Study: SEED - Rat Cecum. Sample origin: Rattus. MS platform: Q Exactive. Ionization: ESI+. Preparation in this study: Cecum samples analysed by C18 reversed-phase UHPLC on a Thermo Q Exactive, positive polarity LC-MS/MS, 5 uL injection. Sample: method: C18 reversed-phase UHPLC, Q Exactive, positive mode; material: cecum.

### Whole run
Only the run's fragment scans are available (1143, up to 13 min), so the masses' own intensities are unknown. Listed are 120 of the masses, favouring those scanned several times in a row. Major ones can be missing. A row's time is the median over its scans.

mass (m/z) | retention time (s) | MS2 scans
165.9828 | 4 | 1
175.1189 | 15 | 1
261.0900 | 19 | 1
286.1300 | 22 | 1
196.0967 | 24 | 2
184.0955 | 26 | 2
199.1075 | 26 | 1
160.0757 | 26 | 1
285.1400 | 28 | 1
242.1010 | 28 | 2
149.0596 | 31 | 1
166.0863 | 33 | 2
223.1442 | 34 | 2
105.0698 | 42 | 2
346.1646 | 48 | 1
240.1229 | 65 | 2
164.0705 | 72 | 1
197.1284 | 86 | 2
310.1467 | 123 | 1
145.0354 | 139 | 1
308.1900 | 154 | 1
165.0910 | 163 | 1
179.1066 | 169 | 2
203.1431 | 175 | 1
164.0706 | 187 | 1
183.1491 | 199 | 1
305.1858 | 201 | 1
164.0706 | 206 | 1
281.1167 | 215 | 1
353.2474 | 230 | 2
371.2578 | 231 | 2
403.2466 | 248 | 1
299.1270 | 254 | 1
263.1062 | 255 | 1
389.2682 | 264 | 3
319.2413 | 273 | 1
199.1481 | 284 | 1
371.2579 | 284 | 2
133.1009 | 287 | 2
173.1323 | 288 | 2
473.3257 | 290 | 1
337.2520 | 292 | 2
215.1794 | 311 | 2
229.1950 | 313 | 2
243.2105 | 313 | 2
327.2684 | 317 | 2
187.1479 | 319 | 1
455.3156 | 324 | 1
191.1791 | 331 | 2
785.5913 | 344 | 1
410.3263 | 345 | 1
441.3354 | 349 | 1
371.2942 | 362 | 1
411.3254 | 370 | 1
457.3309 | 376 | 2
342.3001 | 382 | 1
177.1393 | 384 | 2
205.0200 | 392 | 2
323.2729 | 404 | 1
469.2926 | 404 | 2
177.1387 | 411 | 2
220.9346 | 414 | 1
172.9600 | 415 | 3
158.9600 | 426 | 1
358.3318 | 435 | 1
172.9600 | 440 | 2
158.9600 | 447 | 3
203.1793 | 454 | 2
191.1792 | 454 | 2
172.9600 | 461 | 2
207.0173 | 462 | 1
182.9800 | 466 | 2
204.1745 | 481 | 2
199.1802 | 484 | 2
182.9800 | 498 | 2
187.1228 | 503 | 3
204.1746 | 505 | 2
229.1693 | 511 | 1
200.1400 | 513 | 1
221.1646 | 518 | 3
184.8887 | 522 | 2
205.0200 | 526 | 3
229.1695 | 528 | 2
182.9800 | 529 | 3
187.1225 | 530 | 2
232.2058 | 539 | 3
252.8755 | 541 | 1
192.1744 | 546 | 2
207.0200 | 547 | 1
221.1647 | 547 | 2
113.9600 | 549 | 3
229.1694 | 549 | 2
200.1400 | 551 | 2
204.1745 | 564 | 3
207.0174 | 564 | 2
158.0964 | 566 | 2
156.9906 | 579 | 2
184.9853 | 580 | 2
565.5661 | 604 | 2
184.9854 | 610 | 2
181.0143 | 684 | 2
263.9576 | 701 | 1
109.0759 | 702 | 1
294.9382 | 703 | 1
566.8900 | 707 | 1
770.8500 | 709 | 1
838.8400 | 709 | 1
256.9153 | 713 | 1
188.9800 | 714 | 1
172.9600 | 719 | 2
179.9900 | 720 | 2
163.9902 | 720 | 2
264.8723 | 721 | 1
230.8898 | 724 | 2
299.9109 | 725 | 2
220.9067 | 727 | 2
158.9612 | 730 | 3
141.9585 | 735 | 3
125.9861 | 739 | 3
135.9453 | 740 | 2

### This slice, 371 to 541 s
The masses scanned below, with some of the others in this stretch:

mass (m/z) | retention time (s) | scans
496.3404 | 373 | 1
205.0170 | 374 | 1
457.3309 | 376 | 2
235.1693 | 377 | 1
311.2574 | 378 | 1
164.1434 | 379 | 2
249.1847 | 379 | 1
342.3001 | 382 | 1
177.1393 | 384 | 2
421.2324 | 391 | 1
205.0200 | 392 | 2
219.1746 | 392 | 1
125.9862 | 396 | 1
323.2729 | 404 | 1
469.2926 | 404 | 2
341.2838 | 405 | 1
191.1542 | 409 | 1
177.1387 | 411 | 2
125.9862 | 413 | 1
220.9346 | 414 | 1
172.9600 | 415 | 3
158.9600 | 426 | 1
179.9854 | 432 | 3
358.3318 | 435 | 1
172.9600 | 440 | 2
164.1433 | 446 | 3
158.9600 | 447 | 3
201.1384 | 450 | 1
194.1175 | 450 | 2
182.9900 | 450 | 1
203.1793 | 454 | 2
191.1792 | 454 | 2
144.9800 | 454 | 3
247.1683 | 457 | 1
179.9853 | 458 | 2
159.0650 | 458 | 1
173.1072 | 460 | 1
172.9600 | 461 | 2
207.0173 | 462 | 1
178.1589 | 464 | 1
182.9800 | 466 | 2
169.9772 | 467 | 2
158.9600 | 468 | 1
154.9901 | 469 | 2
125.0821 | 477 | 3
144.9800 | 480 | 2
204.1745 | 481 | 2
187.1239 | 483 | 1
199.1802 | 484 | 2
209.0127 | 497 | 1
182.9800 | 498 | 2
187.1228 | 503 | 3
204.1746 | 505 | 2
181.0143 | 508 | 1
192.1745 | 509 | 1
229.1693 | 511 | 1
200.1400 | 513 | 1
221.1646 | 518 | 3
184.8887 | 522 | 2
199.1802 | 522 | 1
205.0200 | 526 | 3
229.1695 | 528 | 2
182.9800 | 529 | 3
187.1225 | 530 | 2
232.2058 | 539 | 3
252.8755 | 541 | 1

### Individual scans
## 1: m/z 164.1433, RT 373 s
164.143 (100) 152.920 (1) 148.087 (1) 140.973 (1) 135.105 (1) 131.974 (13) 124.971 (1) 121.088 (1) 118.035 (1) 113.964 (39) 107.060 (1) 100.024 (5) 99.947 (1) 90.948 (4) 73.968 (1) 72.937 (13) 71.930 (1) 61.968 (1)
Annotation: Reads as inorganic or metal-containing ion. (p = 0.80)

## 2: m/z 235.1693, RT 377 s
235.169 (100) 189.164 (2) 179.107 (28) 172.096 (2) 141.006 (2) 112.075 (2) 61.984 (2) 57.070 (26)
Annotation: [M+H]+ of C15H22O2; best candidate, uncertain: 3,5-Ditert-butyl-4-hydroxybenzaldehyde, CC(C)(C)c1cc(C=O)cc(C(C)(C)C)c1O. (p = 0.68).
Ranked candidates for C15H22O2 [M+H]+:
- 3,5-Ditert-butyl-4-hydroxybenzaldehyde, CC(C)(C)c1cc(C=O)cc(C(C)(C)C)c1O 68%
- 3,5-Di-tert-butylsalicylaldehyde, CC(C)(C)c1cc(C=O)c(O)c(C(C)(C)C)c1 19%
- 3,5-Di-tert-butylbenzoic acid, CC(C)(C)c1cc(C(=O)O)cc(C(C)(C)C)c1 3%
- other 10%
Assigned peaks:
- 57.070 C4H9+
- 179.107 C11H15O2+ (loss of C4H8)
- 189.164 C14H21+ (loss of CH2O2)
- 235.169 C15H23O2+ (precursor)

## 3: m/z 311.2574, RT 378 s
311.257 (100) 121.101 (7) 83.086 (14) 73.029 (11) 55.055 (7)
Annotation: Likely formula C19H34O3 ([M+H]+, ion C19H35O3+). (p = 0.79).
Ranked candidates for C19H34O3 [M+H]+:
- S-Methoprene, COC(C)(C)CCCC(C)CC=CC(C)=CC(=O)OC(C)C 38%
- dicyclohexyloxymethoxycyclohexane, C1CCC(OC(OC2CCCCC2)OC2CCCCC2)CC1 8%
- other 54%
Assigned peaks:
- 55.055 C4H7+
- 73.029 C3H5O2+
- 83.086 C6H11+
- 121.101 C9H13+
- 311.257 C19H35O3+ (precursor)

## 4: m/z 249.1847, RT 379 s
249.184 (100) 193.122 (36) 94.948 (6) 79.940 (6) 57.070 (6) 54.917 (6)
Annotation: Likely formula C16H24O2 ([M+H]+, ion C16H25O2+). (p = 0.89).
Ranked candidates for C16H24O2 [M+H]+:
- 3',5'-Bis(tert-butyl)-4'-hydroxyacetophenone, CC(=O)c1cc(C(C)(C)C)c(O)c(C(C)(C)C)c1 46%
- 4-tert-butyl-2,2,6,7-tetramethyl-3H-1-benzofuran-5-ol, Cc1c(C)c2c(c(C(C)(C)C)c1O)CC(C)(C)O2 10%
- other 44%
Assigned peaks:
- 57.070 C4H9+
- 193.122 C12H17O2+ (loss of C4H8)
- 249.184 C16H25O2+ (precursor)

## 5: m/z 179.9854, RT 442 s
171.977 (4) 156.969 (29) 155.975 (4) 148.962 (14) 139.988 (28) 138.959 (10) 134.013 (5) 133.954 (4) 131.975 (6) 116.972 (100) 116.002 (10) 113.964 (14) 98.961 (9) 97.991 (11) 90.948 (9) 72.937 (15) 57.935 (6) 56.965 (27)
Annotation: Probably not a sample metabolite as such: iron adduct ion, FeC5H6N3O+. (p = 0.97)

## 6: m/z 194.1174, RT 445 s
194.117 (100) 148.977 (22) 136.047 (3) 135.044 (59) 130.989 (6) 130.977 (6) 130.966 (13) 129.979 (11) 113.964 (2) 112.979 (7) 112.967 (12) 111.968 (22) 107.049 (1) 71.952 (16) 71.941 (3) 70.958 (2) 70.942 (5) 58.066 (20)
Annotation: Likely formula C11H16NO2 ([M]+, ion C11H16NO2+).

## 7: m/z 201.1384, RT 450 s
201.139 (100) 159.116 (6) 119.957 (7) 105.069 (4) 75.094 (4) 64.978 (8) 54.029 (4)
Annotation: Best ion formula, uncertain: C13H17N2+. A better scan would help confirm this.

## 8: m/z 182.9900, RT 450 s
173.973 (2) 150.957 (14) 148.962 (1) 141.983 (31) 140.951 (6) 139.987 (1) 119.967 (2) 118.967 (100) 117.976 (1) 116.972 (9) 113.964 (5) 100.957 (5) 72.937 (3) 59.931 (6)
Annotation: Reads as inorganic or metal-containing ion. (p = 0.80)

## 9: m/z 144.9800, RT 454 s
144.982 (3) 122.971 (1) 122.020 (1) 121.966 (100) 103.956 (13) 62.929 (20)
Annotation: Reads as inorganic or metal-containing ion. A better scan would help confirm this. (p = 0.78)

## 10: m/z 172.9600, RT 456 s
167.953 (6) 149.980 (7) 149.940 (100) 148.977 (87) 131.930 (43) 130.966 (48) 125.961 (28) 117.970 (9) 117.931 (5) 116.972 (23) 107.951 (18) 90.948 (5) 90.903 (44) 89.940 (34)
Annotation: Reads as inorganic or metal-containing ion. (p = 0.80)

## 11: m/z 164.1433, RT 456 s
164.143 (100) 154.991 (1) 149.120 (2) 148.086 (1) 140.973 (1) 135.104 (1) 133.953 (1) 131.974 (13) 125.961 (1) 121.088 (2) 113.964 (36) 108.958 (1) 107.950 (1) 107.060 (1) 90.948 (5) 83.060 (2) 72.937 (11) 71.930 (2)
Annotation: Reads as inorganic or metal-containing ion. (p = 0.80)

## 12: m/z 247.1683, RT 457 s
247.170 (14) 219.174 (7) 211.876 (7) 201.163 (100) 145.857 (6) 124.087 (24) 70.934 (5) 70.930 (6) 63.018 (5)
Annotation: Best ion formula, uncertain: C16H23O2+. (p = 0.50).
Assigned peaks:
- 201.163 C15H21+ (loss of CH2O2)
- 219.174 C15H23O+ (loss of CO)
- 247.170 C16H23O2+ (precursor)

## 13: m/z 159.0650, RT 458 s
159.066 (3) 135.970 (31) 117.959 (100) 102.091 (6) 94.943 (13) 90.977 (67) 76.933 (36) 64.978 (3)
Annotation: Reads as inorganic or metal-containing ion. (p = 0.80)

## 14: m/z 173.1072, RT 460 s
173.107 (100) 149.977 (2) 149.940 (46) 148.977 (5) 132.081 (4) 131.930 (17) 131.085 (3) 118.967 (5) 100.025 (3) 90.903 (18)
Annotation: Reads as inorganic or metal-containing ion. (p = 0.80)

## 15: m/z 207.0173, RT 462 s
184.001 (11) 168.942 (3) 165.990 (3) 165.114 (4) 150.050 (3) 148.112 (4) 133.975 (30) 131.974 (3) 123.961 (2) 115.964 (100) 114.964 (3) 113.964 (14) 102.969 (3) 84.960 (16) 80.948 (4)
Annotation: Reads as inorganic or metal-containing ion. (p = 0.80)

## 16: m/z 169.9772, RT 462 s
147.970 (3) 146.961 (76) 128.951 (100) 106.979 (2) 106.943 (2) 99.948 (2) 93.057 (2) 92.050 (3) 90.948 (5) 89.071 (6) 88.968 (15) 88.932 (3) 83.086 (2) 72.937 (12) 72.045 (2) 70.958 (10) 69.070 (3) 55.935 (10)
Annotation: Reads as inorganic or metal-containing ion. (p = 0.80)

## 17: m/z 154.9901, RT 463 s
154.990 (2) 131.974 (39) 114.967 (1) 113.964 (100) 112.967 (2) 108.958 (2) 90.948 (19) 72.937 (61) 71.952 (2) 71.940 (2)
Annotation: Reads as inorganic or metal-containing ion. (p = 0.80)

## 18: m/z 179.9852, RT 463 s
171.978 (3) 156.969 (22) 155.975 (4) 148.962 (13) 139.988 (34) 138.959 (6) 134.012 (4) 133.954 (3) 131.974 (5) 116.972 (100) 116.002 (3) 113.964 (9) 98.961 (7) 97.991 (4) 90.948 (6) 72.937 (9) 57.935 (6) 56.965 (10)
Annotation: Probably not a sample metabolite as such: iron adduct ion, FeC5H6N3O+. (p = 0.97)

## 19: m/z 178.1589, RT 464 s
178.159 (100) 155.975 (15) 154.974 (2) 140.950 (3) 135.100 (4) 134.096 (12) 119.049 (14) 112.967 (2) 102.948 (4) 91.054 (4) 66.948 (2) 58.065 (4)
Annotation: Best ion formula, uncertain: C12H20N+.

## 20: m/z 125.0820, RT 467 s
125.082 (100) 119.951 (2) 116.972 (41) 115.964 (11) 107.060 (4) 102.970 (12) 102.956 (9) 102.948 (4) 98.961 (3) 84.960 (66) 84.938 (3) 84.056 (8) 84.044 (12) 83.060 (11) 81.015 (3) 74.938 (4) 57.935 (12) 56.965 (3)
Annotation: By mass alone: 84.056 C3H6N3+, 84.044 C4H6NO+, 83.060 C4H7N2+.

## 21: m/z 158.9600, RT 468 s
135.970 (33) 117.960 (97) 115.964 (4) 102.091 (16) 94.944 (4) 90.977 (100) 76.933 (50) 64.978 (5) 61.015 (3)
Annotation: Reads as inorganic or metal-containing ion. (p = 0.80)

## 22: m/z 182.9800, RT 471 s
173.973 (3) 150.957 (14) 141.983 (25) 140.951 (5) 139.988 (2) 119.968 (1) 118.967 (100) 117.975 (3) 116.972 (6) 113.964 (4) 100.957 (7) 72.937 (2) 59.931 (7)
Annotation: Reads as inorganic or metal-containing ion. (p = 0.80)

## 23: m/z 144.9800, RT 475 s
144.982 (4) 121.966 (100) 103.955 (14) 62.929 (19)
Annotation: Reads as inorganic or metal-containing ion. A better scan would help confirm this. (p = 0.78)

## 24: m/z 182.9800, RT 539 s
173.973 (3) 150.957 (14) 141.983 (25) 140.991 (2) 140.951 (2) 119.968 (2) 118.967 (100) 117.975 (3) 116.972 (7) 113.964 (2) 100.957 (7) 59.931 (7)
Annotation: Reads as inorganic or metal-containing ion. (p = 0.80)

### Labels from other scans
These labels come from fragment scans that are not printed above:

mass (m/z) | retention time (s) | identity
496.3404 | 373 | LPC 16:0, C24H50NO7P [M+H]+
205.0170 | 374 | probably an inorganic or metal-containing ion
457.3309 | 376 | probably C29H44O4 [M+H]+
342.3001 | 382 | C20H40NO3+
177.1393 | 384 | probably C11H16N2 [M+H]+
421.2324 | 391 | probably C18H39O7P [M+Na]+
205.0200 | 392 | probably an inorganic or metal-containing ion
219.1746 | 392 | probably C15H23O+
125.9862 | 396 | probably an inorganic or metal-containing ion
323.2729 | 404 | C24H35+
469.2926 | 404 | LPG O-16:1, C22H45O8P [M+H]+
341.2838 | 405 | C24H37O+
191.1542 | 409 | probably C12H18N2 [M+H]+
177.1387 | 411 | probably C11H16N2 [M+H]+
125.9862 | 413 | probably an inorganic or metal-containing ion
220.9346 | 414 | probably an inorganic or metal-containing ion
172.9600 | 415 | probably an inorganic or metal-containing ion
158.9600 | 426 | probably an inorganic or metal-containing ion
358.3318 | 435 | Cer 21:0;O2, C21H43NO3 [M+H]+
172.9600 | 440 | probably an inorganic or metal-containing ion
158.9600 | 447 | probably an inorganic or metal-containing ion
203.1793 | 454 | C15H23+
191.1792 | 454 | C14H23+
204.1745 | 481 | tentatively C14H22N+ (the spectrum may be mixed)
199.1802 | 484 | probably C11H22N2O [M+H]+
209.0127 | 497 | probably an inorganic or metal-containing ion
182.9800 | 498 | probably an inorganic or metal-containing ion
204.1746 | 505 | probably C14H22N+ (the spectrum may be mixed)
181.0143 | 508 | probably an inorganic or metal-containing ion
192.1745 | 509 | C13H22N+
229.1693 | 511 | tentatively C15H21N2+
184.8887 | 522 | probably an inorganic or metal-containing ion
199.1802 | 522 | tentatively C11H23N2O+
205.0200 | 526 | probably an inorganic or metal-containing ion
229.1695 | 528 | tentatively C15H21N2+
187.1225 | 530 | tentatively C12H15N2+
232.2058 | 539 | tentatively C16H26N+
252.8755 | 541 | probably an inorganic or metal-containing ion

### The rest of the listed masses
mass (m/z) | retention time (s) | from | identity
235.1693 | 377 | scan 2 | tentatively 3,5-Ditert-butyl-4-hydroxybenzaldehyde, C15H22O2 [M+H]+, usually a lab contaminant
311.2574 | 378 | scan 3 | probably C19H34O3 [M+H]+
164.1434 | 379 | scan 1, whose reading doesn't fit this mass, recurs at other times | unknown (perhaps background, or a peak's tail)
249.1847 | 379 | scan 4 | probably C16H24O2 [M+H]+
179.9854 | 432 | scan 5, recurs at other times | probably an iron adduct ion (perhaps background, or a peak's tail)
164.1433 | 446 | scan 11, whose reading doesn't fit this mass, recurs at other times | unknown (perhaps background, or a peak's tail)
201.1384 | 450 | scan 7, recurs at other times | tentatively C13H17N2+ (perhaps background, or a peak's tail)
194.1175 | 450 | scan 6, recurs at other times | probably C11H16NO2 [M]+ (perhaps background, or a peak's tail)
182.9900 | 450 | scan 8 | probably an inorganic or metal-containing ion
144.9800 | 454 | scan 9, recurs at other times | probably an inorganic or metal-containing ion (perhaps background, or a peak's tail)
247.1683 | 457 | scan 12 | tentatively C16H23O2+
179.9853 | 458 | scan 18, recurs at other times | probably an iron adduct ion (perhaps background, or a peak's tail)
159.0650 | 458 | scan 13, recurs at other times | probably an inorganic or metal-containing ion (perhaps background, or a peak's tail)
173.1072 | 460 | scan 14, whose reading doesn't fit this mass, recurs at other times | unknown (perhaps background, or a peak's tail)
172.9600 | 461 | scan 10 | probably an inorganic or metal-containing ion
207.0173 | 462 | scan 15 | probably an inorganic or metal-containing ion
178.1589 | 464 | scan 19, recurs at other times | tentatively C12H20N+ (perhaps background, or a peak's tail)
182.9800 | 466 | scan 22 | probably an inorganic or metal-containing ion
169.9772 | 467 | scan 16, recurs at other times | probably an inorganic or metal-containing ion (perhaps background, or a peak's tail)
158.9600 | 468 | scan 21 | probably an inorganic or metal-containing ion
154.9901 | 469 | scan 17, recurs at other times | probably an inorganic or metal-containing ion (perhaps background, or a peak's tail)
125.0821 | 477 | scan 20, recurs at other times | unknown (perhaps background, or a peak's tail)
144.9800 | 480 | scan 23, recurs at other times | probably an inorganic or metal-containing ion (perhaps background, or a peak's tail)
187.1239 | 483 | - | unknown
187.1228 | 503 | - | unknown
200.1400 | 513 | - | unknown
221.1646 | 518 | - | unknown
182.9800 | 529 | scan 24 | probably an inorganic or metal-containing ion